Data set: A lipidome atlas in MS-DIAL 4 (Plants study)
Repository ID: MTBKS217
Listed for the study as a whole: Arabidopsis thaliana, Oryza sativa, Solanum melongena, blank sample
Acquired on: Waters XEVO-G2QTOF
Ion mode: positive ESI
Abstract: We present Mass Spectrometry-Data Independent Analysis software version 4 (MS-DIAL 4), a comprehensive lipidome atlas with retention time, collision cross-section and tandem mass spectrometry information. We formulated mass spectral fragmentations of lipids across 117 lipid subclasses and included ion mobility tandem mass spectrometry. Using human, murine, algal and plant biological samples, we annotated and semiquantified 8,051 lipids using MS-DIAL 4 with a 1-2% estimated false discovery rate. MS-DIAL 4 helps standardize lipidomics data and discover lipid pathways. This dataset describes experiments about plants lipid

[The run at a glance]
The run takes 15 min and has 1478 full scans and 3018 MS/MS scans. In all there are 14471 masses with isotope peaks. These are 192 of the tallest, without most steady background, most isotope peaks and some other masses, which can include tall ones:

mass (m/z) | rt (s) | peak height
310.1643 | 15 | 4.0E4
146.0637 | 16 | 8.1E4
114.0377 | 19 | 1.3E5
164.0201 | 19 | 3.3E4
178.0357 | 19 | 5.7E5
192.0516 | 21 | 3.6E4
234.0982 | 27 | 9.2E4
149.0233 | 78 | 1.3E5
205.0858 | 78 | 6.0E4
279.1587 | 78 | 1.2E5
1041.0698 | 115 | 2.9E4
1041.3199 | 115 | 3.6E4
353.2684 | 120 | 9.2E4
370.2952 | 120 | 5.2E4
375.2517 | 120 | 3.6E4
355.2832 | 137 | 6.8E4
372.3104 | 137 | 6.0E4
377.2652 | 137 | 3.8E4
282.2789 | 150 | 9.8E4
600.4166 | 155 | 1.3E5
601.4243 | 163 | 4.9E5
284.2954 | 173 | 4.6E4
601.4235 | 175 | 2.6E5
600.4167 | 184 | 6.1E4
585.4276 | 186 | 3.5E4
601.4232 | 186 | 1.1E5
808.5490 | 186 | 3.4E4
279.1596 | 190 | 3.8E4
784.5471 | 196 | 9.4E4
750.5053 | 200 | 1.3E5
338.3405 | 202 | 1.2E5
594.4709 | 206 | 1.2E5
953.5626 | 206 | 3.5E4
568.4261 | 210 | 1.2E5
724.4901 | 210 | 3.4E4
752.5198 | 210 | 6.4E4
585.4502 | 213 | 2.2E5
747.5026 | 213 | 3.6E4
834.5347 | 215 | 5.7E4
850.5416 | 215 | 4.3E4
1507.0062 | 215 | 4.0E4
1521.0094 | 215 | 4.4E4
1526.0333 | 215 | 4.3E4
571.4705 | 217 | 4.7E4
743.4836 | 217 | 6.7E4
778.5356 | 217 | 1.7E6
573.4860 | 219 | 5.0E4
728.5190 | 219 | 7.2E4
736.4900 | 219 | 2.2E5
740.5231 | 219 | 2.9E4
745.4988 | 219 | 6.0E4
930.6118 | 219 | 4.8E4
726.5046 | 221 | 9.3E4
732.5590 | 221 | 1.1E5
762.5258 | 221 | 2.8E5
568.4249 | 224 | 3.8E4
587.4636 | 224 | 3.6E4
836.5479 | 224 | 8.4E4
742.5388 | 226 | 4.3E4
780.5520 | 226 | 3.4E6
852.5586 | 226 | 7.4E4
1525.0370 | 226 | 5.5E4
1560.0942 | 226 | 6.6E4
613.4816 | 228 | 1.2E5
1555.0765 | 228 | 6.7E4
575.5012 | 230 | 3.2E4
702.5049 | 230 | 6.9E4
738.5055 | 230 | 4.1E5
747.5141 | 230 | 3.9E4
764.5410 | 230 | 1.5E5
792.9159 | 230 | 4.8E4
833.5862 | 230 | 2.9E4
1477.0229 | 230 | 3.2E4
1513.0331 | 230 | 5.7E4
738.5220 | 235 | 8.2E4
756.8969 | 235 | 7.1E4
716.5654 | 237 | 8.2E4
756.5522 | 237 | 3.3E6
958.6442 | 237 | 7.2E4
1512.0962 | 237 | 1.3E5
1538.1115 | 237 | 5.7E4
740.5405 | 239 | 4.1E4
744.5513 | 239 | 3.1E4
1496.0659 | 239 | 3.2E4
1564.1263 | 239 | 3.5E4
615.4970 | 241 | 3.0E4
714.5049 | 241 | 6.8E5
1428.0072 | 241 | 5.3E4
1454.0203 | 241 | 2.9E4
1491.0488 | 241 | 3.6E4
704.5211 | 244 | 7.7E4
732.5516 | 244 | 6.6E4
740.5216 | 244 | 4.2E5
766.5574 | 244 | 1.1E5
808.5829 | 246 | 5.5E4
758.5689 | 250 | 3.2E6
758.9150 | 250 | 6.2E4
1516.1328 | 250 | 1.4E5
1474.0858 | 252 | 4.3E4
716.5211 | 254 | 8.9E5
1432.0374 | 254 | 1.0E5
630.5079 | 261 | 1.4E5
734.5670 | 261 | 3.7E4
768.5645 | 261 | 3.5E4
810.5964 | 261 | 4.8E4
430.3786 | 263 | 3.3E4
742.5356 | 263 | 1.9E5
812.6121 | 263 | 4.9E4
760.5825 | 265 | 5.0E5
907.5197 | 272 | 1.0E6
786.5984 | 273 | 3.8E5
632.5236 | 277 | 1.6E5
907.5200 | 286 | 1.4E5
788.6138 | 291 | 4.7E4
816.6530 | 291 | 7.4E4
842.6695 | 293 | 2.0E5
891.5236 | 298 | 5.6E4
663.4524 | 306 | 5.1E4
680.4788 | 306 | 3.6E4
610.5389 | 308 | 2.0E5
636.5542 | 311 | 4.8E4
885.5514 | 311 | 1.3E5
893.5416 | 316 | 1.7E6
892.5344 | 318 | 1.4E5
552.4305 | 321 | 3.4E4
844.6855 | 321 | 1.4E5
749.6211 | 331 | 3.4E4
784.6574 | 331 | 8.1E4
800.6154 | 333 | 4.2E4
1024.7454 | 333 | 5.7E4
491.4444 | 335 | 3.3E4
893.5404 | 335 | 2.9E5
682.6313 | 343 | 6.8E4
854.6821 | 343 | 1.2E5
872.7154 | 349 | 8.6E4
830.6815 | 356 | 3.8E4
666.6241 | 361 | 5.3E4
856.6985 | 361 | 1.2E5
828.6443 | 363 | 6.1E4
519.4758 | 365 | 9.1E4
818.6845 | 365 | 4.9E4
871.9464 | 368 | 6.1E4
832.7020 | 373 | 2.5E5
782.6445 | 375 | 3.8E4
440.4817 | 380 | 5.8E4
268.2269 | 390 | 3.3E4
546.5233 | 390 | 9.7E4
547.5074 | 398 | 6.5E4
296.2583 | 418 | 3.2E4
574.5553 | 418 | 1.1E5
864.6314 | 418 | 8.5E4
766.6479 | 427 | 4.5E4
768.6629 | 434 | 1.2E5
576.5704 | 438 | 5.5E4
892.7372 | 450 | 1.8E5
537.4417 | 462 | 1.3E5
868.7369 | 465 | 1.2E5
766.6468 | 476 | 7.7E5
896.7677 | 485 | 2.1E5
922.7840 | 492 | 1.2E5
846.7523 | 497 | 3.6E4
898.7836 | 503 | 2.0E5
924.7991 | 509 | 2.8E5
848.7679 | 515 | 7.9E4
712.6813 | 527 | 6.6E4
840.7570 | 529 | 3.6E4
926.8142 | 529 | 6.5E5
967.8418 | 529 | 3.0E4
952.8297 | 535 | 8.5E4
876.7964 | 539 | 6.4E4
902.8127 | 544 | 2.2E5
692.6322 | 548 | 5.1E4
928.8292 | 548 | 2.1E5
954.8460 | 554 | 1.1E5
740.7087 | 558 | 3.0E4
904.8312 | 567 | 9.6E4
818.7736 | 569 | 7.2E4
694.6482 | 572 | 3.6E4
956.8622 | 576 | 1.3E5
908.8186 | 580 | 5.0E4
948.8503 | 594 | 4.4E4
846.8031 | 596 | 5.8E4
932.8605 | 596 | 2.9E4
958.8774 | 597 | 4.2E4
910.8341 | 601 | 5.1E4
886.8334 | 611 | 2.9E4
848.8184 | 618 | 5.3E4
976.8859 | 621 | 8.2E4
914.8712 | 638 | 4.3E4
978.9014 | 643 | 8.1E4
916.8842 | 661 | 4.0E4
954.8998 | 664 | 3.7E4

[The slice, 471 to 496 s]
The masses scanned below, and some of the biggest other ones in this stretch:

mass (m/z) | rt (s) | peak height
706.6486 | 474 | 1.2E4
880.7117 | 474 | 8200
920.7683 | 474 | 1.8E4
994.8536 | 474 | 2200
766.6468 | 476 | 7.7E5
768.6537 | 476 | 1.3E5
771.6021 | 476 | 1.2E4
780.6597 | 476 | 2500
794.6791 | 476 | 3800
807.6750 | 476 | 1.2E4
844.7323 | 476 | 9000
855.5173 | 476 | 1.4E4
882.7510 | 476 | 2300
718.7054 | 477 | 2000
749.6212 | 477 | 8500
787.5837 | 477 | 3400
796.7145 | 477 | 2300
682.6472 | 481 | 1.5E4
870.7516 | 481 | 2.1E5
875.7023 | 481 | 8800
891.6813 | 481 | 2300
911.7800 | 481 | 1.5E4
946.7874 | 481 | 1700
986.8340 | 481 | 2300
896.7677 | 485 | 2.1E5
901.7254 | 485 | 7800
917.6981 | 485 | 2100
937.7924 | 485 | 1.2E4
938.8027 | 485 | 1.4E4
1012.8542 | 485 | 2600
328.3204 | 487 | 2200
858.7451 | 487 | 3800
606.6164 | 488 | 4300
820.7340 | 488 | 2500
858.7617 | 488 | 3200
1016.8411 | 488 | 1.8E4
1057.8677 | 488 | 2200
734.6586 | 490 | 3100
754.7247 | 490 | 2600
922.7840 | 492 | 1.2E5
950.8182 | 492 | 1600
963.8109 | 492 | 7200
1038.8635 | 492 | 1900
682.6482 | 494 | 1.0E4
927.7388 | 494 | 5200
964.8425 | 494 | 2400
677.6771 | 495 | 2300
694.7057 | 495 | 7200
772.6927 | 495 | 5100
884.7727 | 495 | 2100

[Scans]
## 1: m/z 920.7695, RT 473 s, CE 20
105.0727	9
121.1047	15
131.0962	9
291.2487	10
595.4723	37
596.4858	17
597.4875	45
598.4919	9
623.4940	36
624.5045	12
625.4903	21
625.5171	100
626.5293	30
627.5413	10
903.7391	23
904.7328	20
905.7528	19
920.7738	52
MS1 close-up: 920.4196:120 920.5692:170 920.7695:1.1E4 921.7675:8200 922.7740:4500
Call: The ion is C59H102NO6+. (p = 0.98). Likely class: Glycerolipids.
Peak assignments: 920.7738 precursor | 905.7528 C58H99NO6+• | 626.5293 C41H70O4+• | 625.5171 C41H69O4+ | 624.5045 C40H66NO4+ | 623.4940 C40H65NO4+• | 597.4875 C39H65O4+ | 596.4858 C39H64O4+• | 595.4723 C39H63O4+

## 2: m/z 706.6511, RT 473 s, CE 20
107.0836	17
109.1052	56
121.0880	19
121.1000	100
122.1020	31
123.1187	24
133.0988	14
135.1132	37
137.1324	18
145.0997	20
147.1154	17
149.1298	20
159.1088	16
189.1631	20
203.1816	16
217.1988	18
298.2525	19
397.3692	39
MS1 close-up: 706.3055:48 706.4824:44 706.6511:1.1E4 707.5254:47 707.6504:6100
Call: The ion is C48H84NO2+. Some main peaks are unassigned, so the spectrum may be mixed.

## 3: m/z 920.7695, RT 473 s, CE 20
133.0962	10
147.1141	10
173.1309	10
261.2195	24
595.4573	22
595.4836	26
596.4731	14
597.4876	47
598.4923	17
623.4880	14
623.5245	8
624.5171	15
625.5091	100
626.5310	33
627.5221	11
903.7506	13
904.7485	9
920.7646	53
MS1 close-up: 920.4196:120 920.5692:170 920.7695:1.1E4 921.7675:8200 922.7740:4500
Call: Mass differences fit NH3 to 903.7506. No formula scored well. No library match.

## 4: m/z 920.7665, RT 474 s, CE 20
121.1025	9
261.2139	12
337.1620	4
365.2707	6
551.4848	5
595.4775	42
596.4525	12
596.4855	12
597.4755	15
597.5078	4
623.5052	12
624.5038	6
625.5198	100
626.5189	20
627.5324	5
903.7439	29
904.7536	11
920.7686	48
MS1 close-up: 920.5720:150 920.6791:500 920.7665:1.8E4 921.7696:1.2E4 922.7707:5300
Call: The ion is C59H102NO6+. (p = 1.00). Likely class: Glycerolipids.
Peak assignments: 920.7686 precursor | 904.7536 C59H100O6+• | 903.7439 C59H99O6+ loss of NH3 | 626.5189 C40H68NO4+ | 625.5198 C41H69O4+ | 624.5038 C40H66NO4+ | 623.5052 C41H67O4+ | 597.5078 C36H69O6+ | 597.4755 C38H63NO4+• | 596.4855 C39H64O4+• | 595.4775 C39H63O4+ | 551.4848 C38H63O2+ | 365.2707 C22H37O4+

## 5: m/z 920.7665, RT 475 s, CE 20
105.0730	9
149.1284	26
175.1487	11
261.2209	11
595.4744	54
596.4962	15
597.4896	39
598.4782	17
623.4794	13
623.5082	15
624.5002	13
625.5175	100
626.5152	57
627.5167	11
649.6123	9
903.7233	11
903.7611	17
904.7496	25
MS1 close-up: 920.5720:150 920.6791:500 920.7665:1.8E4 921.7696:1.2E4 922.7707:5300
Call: The ion is C59H102NO6+. (p = 0.98).
Peak assignments: 904.7496 C59H100O6+• | 649.6123 C42H81O4+ | 626.5152 C40H68NO4+ | 625.5175 C41H69O4+ | 624.5002 C40H66NO4+ | 623.5082 C41H67O4+ | 597.4896 C39H65O4+ | 595.4744 C39H63O4+ | 261.2209 C18H29O+ | 175.1487 C13H19+

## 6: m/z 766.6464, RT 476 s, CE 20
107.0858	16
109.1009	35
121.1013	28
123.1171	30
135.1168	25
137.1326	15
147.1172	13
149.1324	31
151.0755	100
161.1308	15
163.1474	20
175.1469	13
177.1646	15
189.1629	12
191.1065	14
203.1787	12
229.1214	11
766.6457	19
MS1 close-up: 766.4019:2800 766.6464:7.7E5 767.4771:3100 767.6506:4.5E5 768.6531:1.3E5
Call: Ion C53H84NO2+, likely [M+NH4]+ of C53H80O2; structure open. (p = 0.85).
Ranked candidates for C53H80O2 [M+NH4]+: Plastoquinone, CC(C)=CCCC(C)=CCCC(C)=CCCC(C)=CCCC(C)=CCCC(C)=CCCC(C)=CCCC(C)=CCCC(C)=CCC1=CC(=O)C(C)=C(C)C1=O: 0.46 | CC(C)=CCCC(C)=CCCC(C)=CCCC(C)=CCCC(C)=CCCC=C(C)CCC(C)=CCCC(C)=CCCC(C)=CCC1=CC(=O)C(C)=C(C)C1=O: 0.04 | not listed: 0.50
Peak assignments: 766.6457 precursor | 203.1787 C15H23+ | 191.1065 C12H15O2+ | 177.1646 C13H21+ | 151.0755 C9H11O2+ | 149.1324 C11H17+ | 147.1172 C11H15+ | 137.1326 C10H17+ | 109.1009 C8H13+ | 107.0858 C8H11+

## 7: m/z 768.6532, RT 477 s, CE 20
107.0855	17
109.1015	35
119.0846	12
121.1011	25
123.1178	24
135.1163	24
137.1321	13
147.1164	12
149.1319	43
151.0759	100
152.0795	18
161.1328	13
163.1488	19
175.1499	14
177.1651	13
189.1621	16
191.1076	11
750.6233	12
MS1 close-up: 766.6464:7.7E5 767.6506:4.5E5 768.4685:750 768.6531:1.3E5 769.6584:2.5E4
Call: Tentative composition C53H84NO2+. The selected precursor is its M+2 isotope peak. (p = 0.54)

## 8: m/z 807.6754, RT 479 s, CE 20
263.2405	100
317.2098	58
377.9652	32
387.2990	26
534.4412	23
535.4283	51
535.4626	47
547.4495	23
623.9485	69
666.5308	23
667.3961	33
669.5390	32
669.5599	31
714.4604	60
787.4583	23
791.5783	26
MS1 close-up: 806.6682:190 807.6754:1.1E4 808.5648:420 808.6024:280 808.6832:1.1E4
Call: Tentative composition C55H87N2O2+. This ion alone may not settle the call. Some main peaks are unassigned, so the spectrum may be mixed.

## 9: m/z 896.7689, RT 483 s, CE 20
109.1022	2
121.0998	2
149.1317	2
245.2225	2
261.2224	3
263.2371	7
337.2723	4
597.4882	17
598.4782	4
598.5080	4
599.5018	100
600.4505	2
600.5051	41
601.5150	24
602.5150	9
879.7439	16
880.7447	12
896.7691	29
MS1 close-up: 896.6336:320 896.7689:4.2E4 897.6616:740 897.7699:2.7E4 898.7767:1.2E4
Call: triacylglycerol; TG 54:6; C57H98O6; [M+NH4]+.
Peak assignments: 896.7691 precursor | 880.7447 C56H98NO6+ loss of CH4 | 879.7439 C57H99O6+ loss of NH3 | 602.5150 C38H68NO4+ | 599.5018 C39H67O4+ | 597.4882 C39H65O4+ | 263.2371 C18H31O+

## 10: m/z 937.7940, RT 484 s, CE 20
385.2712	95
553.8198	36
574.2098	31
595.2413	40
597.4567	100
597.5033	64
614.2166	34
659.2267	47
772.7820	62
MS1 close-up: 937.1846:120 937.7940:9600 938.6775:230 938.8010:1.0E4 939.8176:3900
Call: The ion is C59H105N2O6+. This ion alone may not settle the call. (p = 0.98).
Peak assignments: 597.5033 C38H65N2O3+ | 597.4567 C38H61O5+ | 385.2712 C20H37N2O5+

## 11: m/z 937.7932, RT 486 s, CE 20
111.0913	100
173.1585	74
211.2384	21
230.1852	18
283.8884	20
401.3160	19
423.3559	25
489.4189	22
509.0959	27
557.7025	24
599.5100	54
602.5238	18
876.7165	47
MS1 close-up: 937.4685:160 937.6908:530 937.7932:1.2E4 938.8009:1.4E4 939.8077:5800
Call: The ion is C59H105N2O6+. This ion alone may not settle the call.

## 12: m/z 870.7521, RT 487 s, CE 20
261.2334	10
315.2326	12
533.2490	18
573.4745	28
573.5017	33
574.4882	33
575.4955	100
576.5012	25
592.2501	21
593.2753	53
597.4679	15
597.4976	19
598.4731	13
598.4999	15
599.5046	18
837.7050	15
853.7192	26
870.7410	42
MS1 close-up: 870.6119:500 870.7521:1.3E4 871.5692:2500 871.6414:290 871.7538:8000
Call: The ion is C55H100NO6+. (p = 0.95). Likely class: Glycerolipids.
Peak assignments: 599.5046 C39H67O4+ | 598.4999 C39H66O4+• | 575.4955 C36H65NO4+• | 574.4882 C36H64NO4+ | 573.4745 C36H63NO4+• | 315.2326 C21H31O2+

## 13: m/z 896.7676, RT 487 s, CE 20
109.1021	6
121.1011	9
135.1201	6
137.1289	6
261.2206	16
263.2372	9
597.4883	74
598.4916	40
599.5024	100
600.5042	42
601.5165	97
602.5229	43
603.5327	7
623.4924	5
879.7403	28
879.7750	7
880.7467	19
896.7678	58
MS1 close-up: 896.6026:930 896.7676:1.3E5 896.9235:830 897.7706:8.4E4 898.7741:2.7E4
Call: The ion is C57H102NO6+. (p = 1.00). Likely class: Glycerolipids.
Peak assignments: 896.7678 precursor | 880.7467 C56H98NO6+ loss of CH4 | 603.5327 C39H71O4+ | 599.5024 C39H67O4+ | 597.4883 C39H65O4+ | 263.2372 C18H31O+ | 261.2206 C18H29O+ | 109.1021 C8H13+

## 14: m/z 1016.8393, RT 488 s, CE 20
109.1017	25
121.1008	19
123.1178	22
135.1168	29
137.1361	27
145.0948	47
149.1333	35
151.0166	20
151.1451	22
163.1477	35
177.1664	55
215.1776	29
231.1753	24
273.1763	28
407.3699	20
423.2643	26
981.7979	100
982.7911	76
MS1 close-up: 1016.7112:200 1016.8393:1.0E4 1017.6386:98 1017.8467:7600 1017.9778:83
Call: Low-mass fragments fit 149.1333 C11H17+, 109.1017 C8H13+. No formula scored well. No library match.

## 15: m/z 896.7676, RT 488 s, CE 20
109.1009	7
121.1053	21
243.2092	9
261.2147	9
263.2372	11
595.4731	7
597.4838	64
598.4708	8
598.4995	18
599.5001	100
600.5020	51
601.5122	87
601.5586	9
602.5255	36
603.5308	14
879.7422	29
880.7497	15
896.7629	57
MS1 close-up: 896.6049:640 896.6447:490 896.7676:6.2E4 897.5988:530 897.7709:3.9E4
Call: The ion is best explained as C57H102NO6+.
Peak assignments: 896.7629 precursor | 880.7497 C57H100O6+• | 879.7422 C57H99O6+ loss of NH3 | 602.5255 C39H70O4+• | 601.5586 C40H73O3+ | 601.5122 C38H67NO4+• | 600.5020 C38H66NO4+ | 598.4995 C39H66O4+• | 595.4731 C39H63O4+ | 263.2372 C18H31O+ | 109.1009 C8H13+

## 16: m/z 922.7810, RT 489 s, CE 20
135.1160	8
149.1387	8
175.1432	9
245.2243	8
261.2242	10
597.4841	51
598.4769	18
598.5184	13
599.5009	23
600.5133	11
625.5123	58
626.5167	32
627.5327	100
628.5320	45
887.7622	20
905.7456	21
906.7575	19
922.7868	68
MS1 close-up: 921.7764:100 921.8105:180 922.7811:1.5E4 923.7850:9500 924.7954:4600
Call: The ion is C59H104NO6+. (p = 0.99).
Peak assignments: 922.7868 precursor | 906.7575 C58H100NO6+ loss of CH4 | 628.5320 C40H70NO4+ | 627.5327 C41H71O4+ | 626.5167 C40H68NO4+ | 625.5123 C40H67NO4+• | 600.5133 C39H68O4+•

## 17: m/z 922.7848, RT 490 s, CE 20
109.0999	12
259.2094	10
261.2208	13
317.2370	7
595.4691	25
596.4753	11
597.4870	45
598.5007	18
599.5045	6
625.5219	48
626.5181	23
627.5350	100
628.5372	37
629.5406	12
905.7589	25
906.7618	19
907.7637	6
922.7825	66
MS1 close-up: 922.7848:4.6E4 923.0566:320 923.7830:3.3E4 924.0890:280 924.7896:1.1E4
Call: The ion is C59H104NO6+. (p = 1.00). Likely class: Glycerolipids.
Peak assignments: 922.7825 precursor | 906.7618 C58H100NO6+ loss of CH4 | 905.7589 C59H101O6+ loss of NH3 | 627.5350 C41H71O4+ | 626.5181 C40H68NO4+ | 625.5219 C41H69O4+ | 598.5007 C39H66O4+• | 597.4870 C39H65O4+ | 261.2208 C18H29O+

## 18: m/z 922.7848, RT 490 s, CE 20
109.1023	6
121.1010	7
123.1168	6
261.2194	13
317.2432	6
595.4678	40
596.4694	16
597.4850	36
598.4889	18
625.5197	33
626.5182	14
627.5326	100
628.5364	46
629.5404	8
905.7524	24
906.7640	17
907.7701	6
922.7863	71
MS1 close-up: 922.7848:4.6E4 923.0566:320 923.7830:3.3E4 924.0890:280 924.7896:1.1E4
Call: The ion is C59H104NO6+. (p = 1.00). Likely class: Glycerolipids.
Peak assignments: 922.7863 precursor | 906.7640 C59H102O6+• | 627.5326 C41H71O4+ | 626.5182 C40H68NO4+ | 625.5197 C41H69O4+ | 598.4889 C38H64NO4+ | 109.1023 C8H13+

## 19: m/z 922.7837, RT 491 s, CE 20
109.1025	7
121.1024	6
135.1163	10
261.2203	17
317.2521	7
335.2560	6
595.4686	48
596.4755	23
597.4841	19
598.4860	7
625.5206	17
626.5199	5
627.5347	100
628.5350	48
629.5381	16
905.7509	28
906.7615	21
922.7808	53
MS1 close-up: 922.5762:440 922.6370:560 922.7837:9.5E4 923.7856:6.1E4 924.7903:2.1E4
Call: Formula only (level 4): ion C59H104NO6+; adduct uncertain.
Peak assignments: 922.7808 precursor | 906.7615 C58H100NO6+ loss of CH4 | 628.5350 C40H70NO4+ | 627.5347 C41H71O4+ | 626.5199 C40H68NO4+ | 625.5206 C41H69O4+ | 109.1025 C8H13+

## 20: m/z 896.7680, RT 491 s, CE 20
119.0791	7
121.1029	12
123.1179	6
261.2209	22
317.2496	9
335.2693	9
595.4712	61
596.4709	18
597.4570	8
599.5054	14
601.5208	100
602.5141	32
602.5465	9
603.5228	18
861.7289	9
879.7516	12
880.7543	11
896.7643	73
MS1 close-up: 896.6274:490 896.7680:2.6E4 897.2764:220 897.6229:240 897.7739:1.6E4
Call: Level 4: C57H102NO6+.
Peak assignments: 896.7643 precursor | 880.7543 C57H100O6+• | 879.7516 C57H99O6+ loss of NH3 | 602.5141 C38H68NO4+ | 601.5208 C39H69O4+ | 599.5054 C39H67O4+ | 597.4570 C38H61O5+ | 596.4709 C38H62NO4+ | 595.4712 C39H63O4+ | 317.2496 C21H33O2+ | 261.2209 C18H29O+

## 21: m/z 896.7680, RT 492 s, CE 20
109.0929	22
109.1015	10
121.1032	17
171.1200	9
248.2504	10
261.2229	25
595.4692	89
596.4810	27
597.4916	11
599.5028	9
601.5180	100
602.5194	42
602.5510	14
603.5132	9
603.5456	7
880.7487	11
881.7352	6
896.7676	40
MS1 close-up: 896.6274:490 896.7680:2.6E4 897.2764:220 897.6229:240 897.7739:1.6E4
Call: The ion is C57H102NO6+. (p = 0.99).
Peak assignments: 896.7676 precursor | 880.7487 C57H100O6+• | 602.5510 C39H72NO3+ | 601.5180 C39H69O4+ | 599.5028 C39H67O4+ | 597.4916 C39H65O4+ | 596.4810 C39H64O4+• | 261.2229 C18H29O+ | 109.1015 C8H13+

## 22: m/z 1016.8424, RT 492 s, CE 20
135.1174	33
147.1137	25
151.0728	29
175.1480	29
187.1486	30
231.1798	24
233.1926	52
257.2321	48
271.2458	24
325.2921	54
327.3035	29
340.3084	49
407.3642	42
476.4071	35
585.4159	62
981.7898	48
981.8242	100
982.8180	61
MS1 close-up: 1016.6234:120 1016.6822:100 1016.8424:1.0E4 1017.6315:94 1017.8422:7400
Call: No formula scored well. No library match.

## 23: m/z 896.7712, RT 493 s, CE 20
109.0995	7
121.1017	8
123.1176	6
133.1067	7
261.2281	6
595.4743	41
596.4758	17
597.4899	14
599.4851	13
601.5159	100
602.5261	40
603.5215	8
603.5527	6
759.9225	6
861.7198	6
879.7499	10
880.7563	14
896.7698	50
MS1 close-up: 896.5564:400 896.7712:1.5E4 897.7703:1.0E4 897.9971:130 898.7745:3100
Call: Level 3: TG 54:6 | C57H98O6 | [M+NH4]+.
Peak assignments: 896.7698 precursor | 880.7563 C57H100O6+• | 879.7499 C57H99O6+ loss of NH3 | 603.5527 C43H71O+ | 602.5261 C39H70O4+• | 597.4899 C39H65O4+ | 595.4743 C39H63O4+

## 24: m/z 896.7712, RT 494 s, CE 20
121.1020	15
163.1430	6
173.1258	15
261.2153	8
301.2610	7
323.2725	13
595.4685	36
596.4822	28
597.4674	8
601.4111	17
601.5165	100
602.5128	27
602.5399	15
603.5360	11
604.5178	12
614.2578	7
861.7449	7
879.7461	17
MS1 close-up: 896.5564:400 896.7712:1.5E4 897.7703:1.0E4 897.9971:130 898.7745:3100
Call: The ion is C57H102NO6+. A better scan would help confirm this.

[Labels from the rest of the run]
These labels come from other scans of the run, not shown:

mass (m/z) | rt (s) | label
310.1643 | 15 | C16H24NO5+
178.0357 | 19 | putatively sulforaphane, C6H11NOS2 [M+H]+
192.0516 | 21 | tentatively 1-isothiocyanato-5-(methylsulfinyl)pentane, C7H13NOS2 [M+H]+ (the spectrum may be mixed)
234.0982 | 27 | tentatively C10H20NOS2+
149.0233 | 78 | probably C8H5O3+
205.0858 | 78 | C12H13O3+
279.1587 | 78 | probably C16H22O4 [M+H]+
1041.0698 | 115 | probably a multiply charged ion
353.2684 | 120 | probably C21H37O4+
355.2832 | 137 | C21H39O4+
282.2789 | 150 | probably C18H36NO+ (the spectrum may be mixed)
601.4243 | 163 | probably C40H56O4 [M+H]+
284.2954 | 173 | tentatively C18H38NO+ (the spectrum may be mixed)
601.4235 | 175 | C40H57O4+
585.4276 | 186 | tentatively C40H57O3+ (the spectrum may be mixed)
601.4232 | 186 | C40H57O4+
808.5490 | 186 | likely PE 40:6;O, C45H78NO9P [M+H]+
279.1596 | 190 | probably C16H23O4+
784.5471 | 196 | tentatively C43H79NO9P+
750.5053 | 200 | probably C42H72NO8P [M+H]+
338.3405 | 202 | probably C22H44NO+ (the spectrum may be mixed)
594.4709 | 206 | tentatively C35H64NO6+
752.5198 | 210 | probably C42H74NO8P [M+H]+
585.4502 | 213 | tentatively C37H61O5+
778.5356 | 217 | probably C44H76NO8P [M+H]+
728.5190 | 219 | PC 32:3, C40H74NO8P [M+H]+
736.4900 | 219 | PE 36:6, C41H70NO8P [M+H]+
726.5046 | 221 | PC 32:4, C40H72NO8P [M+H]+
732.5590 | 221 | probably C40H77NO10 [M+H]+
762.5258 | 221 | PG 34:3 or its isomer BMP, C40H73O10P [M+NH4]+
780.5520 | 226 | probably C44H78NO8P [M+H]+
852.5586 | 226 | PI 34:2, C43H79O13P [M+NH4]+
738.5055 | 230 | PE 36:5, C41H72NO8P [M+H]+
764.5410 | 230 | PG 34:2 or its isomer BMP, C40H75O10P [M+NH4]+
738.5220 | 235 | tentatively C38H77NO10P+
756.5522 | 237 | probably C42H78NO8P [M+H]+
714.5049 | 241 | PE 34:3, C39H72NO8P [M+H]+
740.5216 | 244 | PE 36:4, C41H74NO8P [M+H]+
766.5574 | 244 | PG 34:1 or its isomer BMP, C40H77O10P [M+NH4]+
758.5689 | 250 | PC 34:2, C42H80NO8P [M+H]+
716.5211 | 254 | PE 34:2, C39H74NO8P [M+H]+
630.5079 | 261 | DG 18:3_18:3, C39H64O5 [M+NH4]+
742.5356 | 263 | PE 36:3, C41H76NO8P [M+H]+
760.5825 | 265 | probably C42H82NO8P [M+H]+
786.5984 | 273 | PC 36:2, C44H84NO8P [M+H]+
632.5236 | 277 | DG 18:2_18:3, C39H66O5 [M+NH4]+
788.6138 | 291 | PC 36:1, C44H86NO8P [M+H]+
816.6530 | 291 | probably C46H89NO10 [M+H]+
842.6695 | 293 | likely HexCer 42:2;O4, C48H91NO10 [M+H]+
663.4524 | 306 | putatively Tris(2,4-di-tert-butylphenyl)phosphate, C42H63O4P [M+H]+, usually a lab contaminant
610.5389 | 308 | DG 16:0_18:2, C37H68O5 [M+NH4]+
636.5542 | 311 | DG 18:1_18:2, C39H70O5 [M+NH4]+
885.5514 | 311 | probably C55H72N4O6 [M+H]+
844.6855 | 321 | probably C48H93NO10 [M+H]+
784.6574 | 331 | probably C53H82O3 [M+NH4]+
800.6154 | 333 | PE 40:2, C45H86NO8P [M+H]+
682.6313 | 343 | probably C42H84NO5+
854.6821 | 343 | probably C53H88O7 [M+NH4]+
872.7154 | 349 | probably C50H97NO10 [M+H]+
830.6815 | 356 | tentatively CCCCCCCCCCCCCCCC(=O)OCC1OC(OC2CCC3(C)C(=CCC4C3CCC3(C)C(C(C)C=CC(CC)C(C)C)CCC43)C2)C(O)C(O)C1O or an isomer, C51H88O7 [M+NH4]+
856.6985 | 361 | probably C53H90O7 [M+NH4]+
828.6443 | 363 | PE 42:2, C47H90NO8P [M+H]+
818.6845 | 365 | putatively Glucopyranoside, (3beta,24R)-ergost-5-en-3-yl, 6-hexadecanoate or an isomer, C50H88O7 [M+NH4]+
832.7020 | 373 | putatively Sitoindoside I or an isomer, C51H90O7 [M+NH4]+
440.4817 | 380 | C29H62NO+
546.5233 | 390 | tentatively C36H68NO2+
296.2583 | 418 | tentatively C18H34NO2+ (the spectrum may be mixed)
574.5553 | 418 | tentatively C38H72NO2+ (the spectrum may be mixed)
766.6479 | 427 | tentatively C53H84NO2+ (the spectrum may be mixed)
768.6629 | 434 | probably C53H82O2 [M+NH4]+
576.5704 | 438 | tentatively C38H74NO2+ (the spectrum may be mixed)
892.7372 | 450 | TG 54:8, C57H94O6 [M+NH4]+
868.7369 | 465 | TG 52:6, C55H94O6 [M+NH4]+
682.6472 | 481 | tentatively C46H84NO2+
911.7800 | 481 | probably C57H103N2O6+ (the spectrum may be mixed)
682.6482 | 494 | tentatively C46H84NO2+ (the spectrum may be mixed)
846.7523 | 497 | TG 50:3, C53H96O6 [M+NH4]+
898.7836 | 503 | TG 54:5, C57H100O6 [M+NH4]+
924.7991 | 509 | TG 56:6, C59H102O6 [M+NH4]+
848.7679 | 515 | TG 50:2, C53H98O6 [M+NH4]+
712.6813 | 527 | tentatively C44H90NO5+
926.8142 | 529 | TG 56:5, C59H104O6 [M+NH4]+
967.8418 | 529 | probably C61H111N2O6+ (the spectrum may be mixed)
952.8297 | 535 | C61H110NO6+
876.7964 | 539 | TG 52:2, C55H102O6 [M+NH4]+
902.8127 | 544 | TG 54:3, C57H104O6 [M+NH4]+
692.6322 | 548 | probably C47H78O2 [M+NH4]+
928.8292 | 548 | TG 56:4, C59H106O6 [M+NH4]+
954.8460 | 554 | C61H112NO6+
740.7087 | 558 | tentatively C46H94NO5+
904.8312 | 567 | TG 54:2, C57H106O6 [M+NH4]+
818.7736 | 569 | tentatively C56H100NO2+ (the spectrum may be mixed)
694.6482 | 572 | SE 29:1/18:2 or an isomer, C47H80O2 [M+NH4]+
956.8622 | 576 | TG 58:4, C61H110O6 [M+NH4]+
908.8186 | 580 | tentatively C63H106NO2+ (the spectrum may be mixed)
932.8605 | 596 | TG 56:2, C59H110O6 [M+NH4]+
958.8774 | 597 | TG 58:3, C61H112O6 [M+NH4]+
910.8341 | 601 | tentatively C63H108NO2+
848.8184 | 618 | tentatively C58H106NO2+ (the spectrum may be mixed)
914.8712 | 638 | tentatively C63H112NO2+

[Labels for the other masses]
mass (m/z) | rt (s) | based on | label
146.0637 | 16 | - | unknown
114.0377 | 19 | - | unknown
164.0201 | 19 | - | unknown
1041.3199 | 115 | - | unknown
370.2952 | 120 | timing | probably [M+NH4]+ of the molecule that gives 353.2684 (C21H36O4)
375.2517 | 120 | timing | probably [M+Na]+ of the molecule that gives 353.2684 (C21H36O4)
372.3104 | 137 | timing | probably [M+NH4]+ of the molecule that gives 355.2832 (C21H38O4)
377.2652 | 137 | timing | probably [M+Na]+ of the molecule that gives 355.2832 (C21H38O4)
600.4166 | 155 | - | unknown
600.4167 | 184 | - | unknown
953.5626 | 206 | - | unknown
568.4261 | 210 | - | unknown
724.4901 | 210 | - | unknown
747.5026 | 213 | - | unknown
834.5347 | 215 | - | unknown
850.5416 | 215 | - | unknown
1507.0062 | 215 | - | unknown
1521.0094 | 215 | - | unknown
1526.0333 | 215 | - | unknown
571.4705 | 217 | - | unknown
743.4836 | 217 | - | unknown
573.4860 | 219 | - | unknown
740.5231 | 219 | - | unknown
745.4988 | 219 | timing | probably [M+H]+ of the molecule that gives 762.5258 (PG 34:3 or its isomer BMP)
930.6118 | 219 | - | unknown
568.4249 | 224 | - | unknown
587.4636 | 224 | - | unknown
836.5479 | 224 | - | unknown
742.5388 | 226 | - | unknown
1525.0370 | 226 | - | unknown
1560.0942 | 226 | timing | probably [2M+H]+ of the molecule that gives 780.5520 (C44H78NO8P)
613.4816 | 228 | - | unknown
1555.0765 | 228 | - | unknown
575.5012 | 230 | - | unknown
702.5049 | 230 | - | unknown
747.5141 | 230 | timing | probably [M+H]+ of the molecule that gives 764.5410 (PG 34:2 or its isomer BMP)
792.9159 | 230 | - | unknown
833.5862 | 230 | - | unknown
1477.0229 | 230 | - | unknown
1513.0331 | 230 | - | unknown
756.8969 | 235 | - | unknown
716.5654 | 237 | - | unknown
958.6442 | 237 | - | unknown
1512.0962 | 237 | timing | probably [2M+H]+ of the molecule that gives 756.5522 (C42H78NO8P)
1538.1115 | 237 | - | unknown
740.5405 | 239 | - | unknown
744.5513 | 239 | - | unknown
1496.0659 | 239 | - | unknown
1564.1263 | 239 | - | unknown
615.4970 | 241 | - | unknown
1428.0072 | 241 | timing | probably [2M+H]+ of the molecule that gives 714.5049 (PE 34:3)
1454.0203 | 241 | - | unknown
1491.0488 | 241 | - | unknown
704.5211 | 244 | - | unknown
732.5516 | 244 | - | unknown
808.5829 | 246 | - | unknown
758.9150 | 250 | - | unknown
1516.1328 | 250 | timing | probably [2M+H]+ of the molecule that gives 758.5689 (PC 34:2)
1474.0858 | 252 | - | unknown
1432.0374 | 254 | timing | probably [2M+H]+ of the molecule that gives 716.5211 (PE 34:2)
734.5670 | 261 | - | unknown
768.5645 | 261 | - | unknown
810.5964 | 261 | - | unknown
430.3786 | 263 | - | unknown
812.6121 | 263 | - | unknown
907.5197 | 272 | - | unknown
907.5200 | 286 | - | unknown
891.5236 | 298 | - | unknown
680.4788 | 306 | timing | probably [M+NH4]+ of the molecule that gives 663.4524 (putatively Tris(2,4-di-tert-butylphenyl)phosphate), usually a lab contaminant
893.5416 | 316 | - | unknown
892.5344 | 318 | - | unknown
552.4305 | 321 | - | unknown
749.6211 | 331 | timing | probably [M+H-H2O]+ of the molecule that gives 784.6574 (C53H82O3)
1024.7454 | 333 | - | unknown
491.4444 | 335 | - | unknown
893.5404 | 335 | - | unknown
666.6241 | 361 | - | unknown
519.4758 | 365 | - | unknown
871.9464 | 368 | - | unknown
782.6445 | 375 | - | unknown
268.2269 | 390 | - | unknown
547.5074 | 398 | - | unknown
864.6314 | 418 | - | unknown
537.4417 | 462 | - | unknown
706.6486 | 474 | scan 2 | probably C48H84NO2+ (the spectrum may be mixed)
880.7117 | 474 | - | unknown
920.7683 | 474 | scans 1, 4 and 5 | C59H102NO6+
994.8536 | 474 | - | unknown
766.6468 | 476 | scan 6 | probably C53H80O2 [M+NH4]+
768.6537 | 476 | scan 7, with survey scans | probably an isotope peak of 766.6468
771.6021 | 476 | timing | probably [M+Na]+ of the molecule that gives 766.6468 (C53H80O2)
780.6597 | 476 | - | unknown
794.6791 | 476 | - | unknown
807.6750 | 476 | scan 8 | tentatively C55H87N2O2+ (the spectrum may be mixed)
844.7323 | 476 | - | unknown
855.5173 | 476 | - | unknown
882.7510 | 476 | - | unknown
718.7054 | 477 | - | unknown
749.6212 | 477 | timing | probably [M+H]+ of the molecule that gives 766.6468 (C53H80O2)
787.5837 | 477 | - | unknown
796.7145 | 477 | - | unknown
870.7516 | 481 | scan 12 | C55H100NO6+, which with 875.7023 and 891.6813 fits [M+NH4]+ of C55H96O6
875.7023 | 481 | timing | probably [M+Na]+ of the molecule that gives 870.7516 (C55H96O6)
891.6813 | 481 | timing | probably [M+K]+ of the molecule that gives 870.7516 (C55H96O6)
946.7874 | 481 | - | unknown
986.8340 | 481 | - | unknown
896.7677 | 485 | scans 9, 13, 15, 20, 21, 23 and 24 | TG 54:6, C57H98O6 [M+NH4]+
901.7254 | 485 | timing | probably [M+Na]+ of the molecule that gives 896.7677 (TG 54:6)
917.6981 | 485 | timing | probably [M+K]+ of the molecule that gives 896.7677 (TG 54:6)
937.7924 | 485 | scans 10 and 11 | probably C59H105N2O6+
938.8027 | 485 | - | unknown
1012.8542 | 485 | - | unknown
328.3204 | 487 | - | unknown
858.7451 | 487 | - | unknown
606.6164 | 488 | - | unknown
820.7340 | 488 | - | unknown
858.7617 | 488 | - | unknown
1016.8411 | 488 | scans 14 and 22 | unknown
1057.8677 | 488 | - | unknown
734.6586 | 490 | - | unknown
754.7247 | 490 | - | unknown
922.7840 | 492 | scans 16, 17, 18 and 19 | C59H104NO6+
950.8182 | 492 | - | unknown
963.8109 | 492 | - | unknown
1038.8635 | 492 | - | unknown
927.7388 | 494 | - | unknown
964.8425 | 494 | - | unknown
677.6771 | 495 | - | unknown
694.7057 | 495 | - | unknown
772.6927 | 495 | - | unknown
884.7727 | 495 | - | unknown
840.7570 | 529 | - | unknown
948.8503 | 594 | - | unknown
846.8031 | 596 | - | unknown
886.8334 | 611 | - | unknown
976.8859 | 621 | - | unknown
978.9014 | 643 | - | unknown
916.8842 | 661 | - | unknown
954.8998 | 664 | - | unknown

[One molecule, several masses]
- At 120 s, 3 masses probably come from one molecule, C21H36O4: 353.2684 [M+H]+, 375.2517 [M+Na]+ and 370.2952 [M+NH4]+.
- At 137 s, 3 masses probably come from one molecule, C21H38O4: 355.2832 [M+H]+, 377.2652 [M+Na]+ and 372.3104 [M+NH4]+.
- At 221 s, 2 masses probably come from one molecule, PG 34:3 or its isomer BMP (C40H73O10P): 762.5258 [M+NH4]+ and 745.4988 [M+H]+.
- At 226 s, 2 masses probably come from one molecule, C44H78NO8P: 780.5520 [M+H]+ and 1560.0942 [2M+H]+.
- At 230 s, 2 masses probably come from one molecule, PG 34:2 or its isomer BMP (C40H75O10P): 764.5410 [M+NH4]+ and 747.5141 [M+H]+.
- At 237 s, 2 masses probably come from one molecule, C42H78NO8P: 756.5522 [M+H]+ and 1512.0962 [2M+H]+.
- At 241 s, 2 masses probably come from one molecule, PE 34:3 (C39H72NO8P): 714.5049 [M+H]+ and 1428.0072 [2M+H]+.
- At 250 s, 2 masses probably come from one molecule, PC 34:2 (C42H80NO8P): 758.5689 [M+H]+ and 1516.1328 [2M+H]+.
- At 254 s, 2 masses probably come from one molecule, PE 34:2 (C39H74NO8P): 716.5211 [M+H]+ and 1432.0374 [2M+H]+.
- At 306 s, 2 masses probably come from one molecule, putatively Tris(2,4-di-tert-butylphenyl)phosphate (C42H63O4P), usually a lab contaminant: 663.4524 [M+H]+ and 680.4788 [M+NH4]+.
- At 331 s, 2 masses probably come from one molecule, C53H82O3: 784.6574 [M+NH4]+ and 749.6211 [M+H-H2O]+.
- At 476 s, 3 masses probably come from one molecule, C53H80O2: 766.6468 [M+NH4]+, 749.6212 [M+H]+ and 771.6021 [M+Na]+.
- At 481 s, 3 masses probably come from one molecule, C55H96O6: 870.7516 [M+NH4]+, 875.7023 [M+Na]+ and 891.6813 [M+K]+.
- At 485 s, 3 masses probably come from one molecule, TG 54:6 (C57H98O6): 896.7677 [M+NH4]+, 901.7254 [M+Na]+ and 917.6981 [M+K]+.